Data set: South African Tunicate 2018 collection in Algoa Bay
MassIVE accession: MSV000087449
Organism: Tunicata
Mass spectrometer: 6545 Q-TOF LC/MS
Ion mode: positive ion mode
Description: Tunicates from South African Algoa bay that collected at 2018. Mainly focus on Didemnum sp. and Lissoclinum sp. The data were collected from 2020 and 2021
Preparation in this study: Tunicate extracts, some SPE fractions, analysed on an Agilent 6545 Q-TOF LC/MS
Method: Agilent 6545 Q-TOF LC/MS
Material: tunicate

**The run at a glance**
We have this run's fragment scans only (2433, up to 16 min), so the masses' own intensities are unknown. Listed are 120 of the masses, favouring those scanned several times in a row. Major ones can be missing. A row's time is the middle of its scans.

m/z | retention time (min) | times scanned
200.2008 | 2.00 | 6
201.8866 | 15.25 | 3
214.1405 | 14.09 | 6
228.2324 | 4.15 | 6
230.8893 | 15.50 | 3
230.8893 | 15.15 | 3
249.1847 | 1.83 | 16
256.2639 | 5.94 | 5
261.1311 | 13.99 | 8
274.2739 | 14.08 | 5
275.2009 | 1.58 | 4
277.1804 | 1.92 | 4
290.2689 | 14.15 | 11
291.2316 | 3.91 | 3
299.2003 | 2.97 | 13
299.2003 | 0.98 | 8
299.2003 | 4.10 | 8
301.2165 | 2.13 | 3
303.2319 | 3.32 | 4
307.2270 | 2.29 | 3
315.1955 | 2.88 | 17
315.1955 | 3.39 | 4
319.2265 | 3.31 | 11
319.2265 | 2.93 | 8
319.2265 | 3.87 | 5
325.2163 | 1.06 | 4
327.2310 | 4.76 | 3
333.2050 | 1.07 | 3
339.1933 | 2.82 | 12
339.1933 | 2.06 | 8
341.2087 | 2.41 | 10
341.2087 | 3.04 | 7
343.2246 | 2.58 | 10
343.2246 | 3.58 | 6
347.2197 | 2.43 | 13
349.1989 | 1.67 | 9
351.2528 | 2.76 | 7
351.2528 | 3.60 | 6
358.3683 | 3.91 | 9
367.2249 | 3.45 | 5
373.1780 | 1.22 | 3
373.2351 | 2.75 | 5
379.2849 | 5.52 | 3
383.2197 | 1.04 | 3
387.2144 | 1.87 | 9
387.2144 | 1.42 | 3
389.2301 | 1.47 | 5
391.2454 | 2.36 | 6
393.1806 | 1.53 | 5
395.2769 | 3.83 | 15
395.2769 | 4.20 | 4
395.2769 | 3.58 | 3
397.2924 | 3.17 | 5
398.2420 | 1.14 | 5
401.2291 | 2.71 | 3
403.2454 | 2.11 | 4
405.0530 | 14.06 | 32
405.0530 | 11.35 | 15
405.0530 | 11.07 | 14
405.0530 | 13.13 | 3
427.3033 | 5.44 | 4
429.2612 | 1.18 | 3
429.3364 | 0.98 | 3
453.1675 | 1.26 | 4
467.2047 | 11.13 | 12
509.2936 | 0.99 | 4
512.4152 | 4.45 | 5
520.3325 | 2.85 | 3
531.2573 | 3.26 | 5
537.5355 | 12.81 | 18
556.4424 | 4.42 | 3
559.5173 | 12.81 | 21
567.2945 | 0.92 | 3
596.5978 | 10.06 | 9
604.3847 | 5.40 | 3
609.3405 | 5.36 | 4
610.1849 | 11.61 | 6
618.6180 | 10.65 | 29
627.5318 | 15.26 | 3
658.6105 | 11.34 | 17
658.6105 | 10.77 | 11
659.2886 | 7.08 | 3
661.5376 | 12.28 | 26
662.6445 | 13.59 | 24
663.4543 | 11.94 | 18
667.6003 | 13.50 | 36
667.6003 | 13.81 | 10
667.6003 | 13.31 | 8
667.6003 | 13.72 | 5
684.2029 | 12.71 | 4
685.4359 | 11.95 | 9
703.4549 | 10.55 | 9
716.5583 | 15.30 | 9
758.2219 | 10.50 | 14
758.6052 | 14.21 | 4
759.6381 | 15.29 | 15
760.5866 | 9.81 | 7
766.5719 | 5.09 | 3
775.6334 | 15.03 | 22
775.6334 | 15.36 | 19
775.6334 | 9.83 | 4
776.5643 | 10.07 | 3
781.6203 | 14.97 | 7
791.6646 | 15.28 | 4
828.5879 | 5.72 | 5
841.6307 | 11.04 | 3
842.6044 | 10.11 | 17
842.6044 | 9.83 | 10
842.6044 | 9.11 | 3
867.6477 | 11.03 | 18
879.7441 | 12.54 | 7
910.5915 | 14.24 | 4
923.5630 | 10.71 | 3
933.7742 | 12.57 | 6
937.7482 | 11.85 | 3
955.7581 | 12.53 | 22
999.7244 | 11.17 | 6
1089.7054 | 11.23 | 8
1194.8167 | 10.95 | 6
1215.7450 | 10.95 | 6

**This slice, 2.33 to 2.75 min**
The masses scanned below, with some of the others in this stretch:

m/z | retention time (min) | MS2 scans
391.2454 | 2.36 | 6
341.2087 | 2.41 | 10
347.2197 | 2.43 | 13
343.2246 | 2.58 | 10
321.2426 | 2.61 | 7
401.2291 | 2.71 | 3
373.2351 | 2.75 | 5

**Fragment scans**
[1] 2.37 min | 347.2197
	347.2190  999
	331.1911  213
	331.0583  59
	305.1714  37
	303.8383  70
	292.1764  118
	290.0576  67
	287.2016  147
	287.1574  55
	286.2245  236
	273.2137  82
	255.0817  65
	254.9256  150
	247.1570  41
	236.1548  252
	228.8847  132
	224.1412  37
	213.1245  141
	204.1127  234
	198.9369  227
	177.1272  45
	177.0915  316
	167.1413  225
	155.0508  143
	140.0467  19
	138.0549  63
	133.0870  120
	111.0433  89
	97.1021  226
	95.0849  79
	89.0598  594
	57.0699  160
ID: Small ions: 95.0849 C7H11+, 89.0598 C4H9O2+, 57.0699 C4H9+. Often a marker: 89.0598 (polyethylene glycol unit); isomers are possible.

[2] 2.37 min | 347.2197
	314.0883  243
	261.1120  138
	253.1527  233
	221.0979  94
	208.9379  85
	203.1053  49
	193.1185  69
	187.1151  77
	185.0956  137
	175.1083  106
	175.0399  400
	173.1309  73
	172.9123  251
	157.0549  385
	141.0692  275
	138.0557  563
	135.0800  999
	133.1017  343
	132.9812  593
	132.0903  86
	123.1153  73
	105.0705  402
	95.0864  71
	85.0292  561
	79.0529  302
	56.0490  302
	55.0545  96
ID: Small ions: 141.0692 C11H9+, 138.0557 C7H8NO2+, 133.1017 C10H13+, 105.0705 C8H9+, 85.0292 C4H5O2+, 56.0490 C3H6N+, 55.0545 C4H7+.

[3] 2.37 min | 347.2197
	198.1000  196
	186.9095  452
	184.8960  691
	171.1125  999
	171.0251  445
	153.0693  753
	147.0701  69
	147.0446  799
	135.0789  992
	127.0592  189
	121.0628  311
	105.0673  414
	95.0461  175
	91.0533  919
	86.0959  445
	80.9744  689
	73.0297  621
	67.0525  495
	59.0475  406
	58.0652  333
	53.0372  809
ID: Small ions: 91.0533 C7H7+, 86.0959 C5H12N+, 58.0652 C3H8N+. Often a marker: 91.0533 (benzyl or tropylium), 86.0959 (leucine or isoleucine immonium); isomers are possible.

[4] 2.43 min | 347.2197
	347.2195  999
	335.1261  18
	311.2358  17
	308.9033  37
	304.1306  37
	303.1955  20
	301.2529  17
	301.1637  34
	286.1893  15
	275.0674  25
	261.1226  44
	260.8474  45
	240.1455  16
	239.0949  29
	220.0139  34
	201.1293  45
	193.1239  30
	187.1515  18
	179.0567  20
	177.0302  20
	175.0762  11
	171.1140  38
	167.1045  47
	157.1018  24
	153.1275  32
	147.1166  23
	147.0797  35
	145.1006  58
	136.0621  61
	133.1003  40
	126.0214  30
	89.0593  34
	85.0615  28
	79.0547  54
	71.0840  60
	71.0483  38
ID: Small ions: 153.1275 C10H17O+, 147.1166 C11H15+, 145.1006 C11H13+, 133.1003 C10H13+, 89.0593 C4H9O2+, 79.0547 C6H7+. Often a marker: 89.0593 (polyethylene glycol unit); isomers are possible.

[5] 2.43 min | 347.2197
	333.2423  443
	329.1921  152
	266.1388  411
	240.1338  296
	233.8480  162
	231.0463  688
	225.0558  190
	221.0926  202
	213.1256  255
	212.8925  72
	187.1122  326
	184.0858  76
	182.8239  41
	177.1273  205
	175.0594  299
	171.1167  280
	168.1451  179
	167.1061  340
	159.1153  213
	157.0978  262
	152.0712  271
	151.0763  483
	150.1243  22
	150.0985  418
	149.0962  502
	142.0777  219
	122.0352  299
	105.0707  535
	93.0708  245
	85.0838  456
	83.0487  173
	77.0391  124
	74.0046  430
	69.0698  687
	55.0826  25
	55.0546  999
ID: Small ions: 171.1167 C13H15+, 149.0962 C10H13O+, 105.0707 C8H9+, 77.0391 C6H5+, 69.0698 C5H9+, 55.0546 C4H7+.

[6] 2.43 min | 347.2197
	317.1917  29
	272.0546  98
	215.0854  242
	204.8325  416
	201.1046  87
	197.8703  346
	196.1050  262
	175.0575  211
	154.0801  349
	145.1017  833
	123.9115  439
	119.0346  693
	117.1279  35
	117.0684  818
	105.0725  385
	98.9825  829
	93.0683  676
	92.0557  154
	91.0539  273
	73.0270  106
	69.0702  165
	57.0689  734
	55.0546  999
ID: Small ions: 145.1017 C11H13+, 91.0539 C7H7+, 69.0702 C5H9+, 57.0689 C4H9+, 55.0546 C4H7+. Often a marker: 91.0539 (benzyl or tropylium); isomers are possible.

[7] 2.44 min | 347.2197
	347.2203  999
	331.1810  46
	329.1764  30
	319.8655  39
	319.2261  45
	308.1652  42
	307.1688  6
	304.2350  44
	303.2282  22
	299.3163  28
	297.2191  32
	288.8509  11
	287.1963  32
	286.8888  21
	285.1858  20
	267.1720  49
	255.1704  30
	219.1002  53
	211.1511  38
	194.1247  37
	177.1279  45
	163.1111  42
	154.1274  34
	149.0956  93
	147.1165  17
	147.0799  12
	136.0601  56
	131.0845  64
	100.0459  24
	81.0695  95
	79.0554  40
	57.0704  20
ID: Best ion formula, uncertain: C19H32NaO4+.

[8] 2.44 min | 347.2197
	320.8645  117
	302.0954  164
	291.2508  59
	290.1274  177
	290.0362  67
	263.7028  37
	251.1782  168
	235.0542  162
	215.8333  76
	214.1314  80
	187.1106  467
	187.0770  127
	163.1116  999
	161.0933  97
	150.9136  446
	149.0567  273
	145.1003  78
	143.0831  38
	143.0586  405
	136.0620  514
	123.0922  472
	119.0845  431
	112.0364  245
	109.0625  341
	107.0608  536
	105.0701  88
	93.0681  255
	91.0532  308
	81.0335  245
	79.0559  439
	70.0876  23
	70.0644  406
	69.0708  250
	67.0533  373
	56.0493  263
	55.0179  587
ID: Small ions: 145.1003 C11H13+, 123.0922 C7H11N2+, 105.0701 C8H9+, 81.0335 C5H5O+, 70.0644 C4H8N+, 67.0533 C5H7+, 56.0493 C3H6N+, 55.0179 C3H3O+. Often a marker: 70.0644 (proline immonium); isomers are possible.

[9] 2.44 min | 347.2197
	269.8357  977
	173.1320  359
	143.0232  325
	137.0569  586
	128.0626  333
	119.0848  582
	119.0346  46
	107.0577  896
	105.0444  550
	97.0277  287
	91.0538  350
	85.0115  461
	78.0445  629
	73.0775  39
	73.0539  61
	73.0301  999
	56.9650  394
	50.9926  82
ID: Small ions: 173.1320 C13H17+, 119.0848 C9H11+, 105.0444 C6H5N2+, 91.0538 C7H7+. Often a marker: 91.0538 (benzyl or tropylium); isomers are possible.

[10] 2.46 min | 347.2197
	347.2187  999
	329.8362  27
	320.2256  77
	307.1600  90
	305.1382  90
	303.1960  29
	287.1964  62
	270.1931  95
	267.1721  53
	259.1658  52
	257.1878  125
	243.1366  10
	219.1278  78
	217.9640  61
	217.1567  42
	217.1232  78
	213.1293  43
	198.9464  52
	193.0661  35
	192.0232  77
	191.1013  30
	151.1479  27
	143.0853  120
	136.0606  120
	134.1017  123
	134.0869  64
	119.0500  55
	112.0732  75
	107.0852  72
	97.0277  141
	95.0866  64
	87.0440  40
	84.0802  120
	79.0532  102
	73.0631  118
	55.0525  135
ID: Small ions: 151.1479 C11H19+, 143.0853 C11H11+, 107.0852 C8H11+, 87.0440 C4H7O2+, 84.0802 C5H10N+. Often a marker: 84.0802 (lysine or pipecolate immonium); isomers are possible.

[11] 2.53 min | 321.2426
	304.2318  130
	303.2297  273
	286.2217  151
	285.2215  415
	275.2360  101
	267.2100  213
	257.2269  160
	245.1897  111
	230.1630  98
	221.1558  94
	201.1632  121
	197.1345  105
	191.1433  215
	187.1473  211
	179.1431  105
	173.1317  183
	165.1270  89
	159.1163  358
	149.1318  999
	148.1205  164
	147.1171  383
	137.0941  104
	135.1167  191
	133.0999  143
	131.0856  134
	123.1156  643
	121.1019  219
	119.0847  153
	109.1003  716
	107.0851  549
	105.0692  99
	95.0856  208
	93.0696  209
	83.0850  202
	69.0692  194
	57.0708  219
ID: Likely formula C20H32O3 ([M+H]+, ion C20H33O3+). (p = 0.80). Likely class: Prenol lipids.
Peak assignments:
  m/z 57.0708 C4H9+
  m/z 69.0692 C5H9+
  m/z 83.0850 C6H11+
  m/z 93.0696 C7H9+
  m/z 95.0856 C7H11+
  m/z 105.0692 C8H9+
  m/z 107.0851 C8H11+
  m/z 109.1003 C8H13+
  m/z 119.0847 C9H11+
  m/z 121.1019 C9H13+
  m/z 131.0856 C10H11+
  m/z 135.1167 C10H15+
  m/z 147.1171 C11H15+
  m/z 149.1318 C11H17+
  m/z 159.1163 C12H15+
  m/z 165.1270 C11H17O+
  m/z 173.1317 C13H17+
  m/z 179.1431 C12H19O+
  m/z 187.1473 C14H19+
  m/z 191.1433 C13H19O+
  m/z 201.1632 C15H21+
  m/z 245.1897 C17H25O+ (loss of C3H8O2)
  m/z 257.2269 C19H29+ (loss of CH2O2 + H2O)
  m/z 267.2100 C20H27+ (loss of 3 H2O)
  m/z 275.2360 C19H31O+ (loss of CH2O2)
  m/z 285.2215 C20H29O+ (loss of 2 H2O)

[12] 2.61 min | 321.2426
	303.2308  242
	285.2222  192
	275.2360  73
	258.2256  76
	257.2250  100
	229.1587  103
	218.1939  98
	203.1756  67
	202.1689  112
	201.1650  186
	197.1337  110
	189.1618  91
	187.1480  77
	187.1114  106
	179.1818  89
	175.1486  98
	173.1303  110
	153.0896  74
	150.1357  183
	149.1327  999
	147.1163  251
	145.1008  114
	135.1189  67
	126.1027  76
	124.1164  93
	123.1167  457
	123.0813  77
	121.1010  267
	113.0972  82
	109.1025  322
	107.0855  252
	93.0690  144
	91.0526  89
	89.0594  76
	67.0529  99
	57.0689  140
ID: Composition C20H33O3+; not identified further. (p = 1.00).
Peak assignments:
  m/z 57.0689 C4H9+
  m/z 93.0690 C7H9+
  m/z 107.0855 C8H11+
  m/z 121.1010 C9H13+
  m/z 123.0813 C8H11O+
  m/z 123.1167 C9H15+
  m/z 145.1008 C11H13+
  m/z 147.1163 C11H15+
  m/z 149.1327 C11H17+
  m/z 175.1486 C13H19+
  m/z 187.1480 C14H19+
  m/z 257.2250 C19H29+ (loss of CH2O2 + H2O)
  m/z 275.2360 C19H31O+ (loss of CH2O2)
  m/z 285.2222 C20H29O+ (loss of 2 H2O)
  m/z 303.2308 C20H31O2+ (loss of H2O)

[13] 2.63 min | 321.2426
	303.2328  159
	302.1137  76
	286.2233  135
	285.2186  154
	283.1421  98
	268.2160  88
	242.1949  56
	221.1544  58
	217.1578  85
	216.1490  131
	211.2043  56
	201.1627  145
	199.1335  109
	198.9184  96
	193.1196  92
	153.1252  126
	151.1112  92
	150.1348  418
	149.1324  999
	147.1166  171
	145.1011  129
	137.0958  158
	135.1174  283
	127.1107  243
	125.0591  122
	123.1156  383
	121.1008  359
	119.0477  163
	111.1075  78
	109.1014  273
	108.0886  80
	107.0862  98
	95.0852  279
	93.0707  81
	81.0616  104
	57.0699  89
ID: Composition C20H33O3+; not identified further. (p = 1.00).
Peak assignments:
  m/z 57.0699 C4H9+
  m/z 93.0707 C7H9+
  m/z 95.0852 C7H11+
  m/z 107.0862 C8H11+
  m/z 109.1014 C8H13+
  m/z 121.1008 C9H13+
  m/z 125.0591 C7H9O2+
  m/z 127.1107 C8H15O+
  m/z 135.1174 C10H15+
  m/z 137.0958 C9H13O+
  m/z 145.1011 C11H13+
  m/z 147.1166 C11H15+
  m/z 149.1324 C11H17+
  m/z 151.1112 C10H15O+
  m/z 199.1335 C11H19O3+
  m/z 201.1627 C15H21+
  m/z 217.1578 C15H21O+
  m/z 221.1544 C14H21O2+
  m/z 303.2328 C20H31O2+ (loss of H2O)

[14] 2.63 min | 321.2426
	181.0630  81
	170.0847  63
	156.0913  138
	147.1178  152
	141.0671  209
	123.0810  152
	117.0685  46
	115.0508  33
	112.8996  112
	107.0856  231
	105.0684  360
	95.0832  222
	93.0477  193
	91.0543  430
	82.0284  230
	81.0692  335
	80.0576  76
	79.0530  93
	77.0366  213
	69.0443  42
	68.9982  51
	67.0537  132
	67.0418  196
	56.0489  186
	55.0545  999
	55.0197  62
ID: Composition C20H33O3+; not identified further. (p = 1.00).
Peak assignments:
  m/z 55.0545 C4H7+
  m/z 67.0537 C5H7+
  m/z 81.0692 C6H9+
  m/z 91.0543 C7H7+
  m/z 107.0856 C8H11+
  m/z 123.0810 C8H11O+

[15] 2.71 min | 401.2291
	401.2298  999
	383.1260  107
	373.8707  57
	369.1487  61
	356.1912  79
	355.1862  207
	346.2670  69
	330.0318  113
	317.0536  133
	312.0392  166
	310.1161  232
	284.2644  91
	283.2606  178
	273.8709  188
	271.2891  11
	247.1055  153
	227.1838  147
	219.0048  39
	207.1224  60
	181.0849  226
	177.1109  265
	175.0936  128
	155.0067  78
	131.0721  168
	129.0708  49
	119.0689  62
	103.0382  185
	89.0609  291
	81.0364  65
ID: Best ion formula, uncertain: C22H34NaO5+. A better scan would help confirm this.

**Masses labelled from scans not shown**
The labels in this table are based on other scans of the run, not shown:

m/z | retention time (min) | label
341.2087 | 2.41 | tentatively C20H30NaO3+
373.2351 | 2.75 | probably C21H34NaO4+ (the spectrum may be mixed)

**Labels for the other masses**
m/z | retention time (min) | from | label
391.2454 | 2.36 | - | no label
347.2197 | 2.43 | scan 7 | tentatively C19H32NaO4+
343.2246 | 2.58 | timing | probably [M+Na]+ of the molecule that gives 321.2426 (C20H32O3)
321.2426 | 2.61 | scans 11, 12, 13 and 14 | probably C20H32O3 [M+H]+
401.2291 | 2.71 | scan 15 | tentatively C22H34NaO5+

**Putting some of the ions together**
- At 2.61 min, 2 masses probably come from one molecule, C20H32O3: 321.2426 [M+H]+ and 343.2246 [M+Na]+.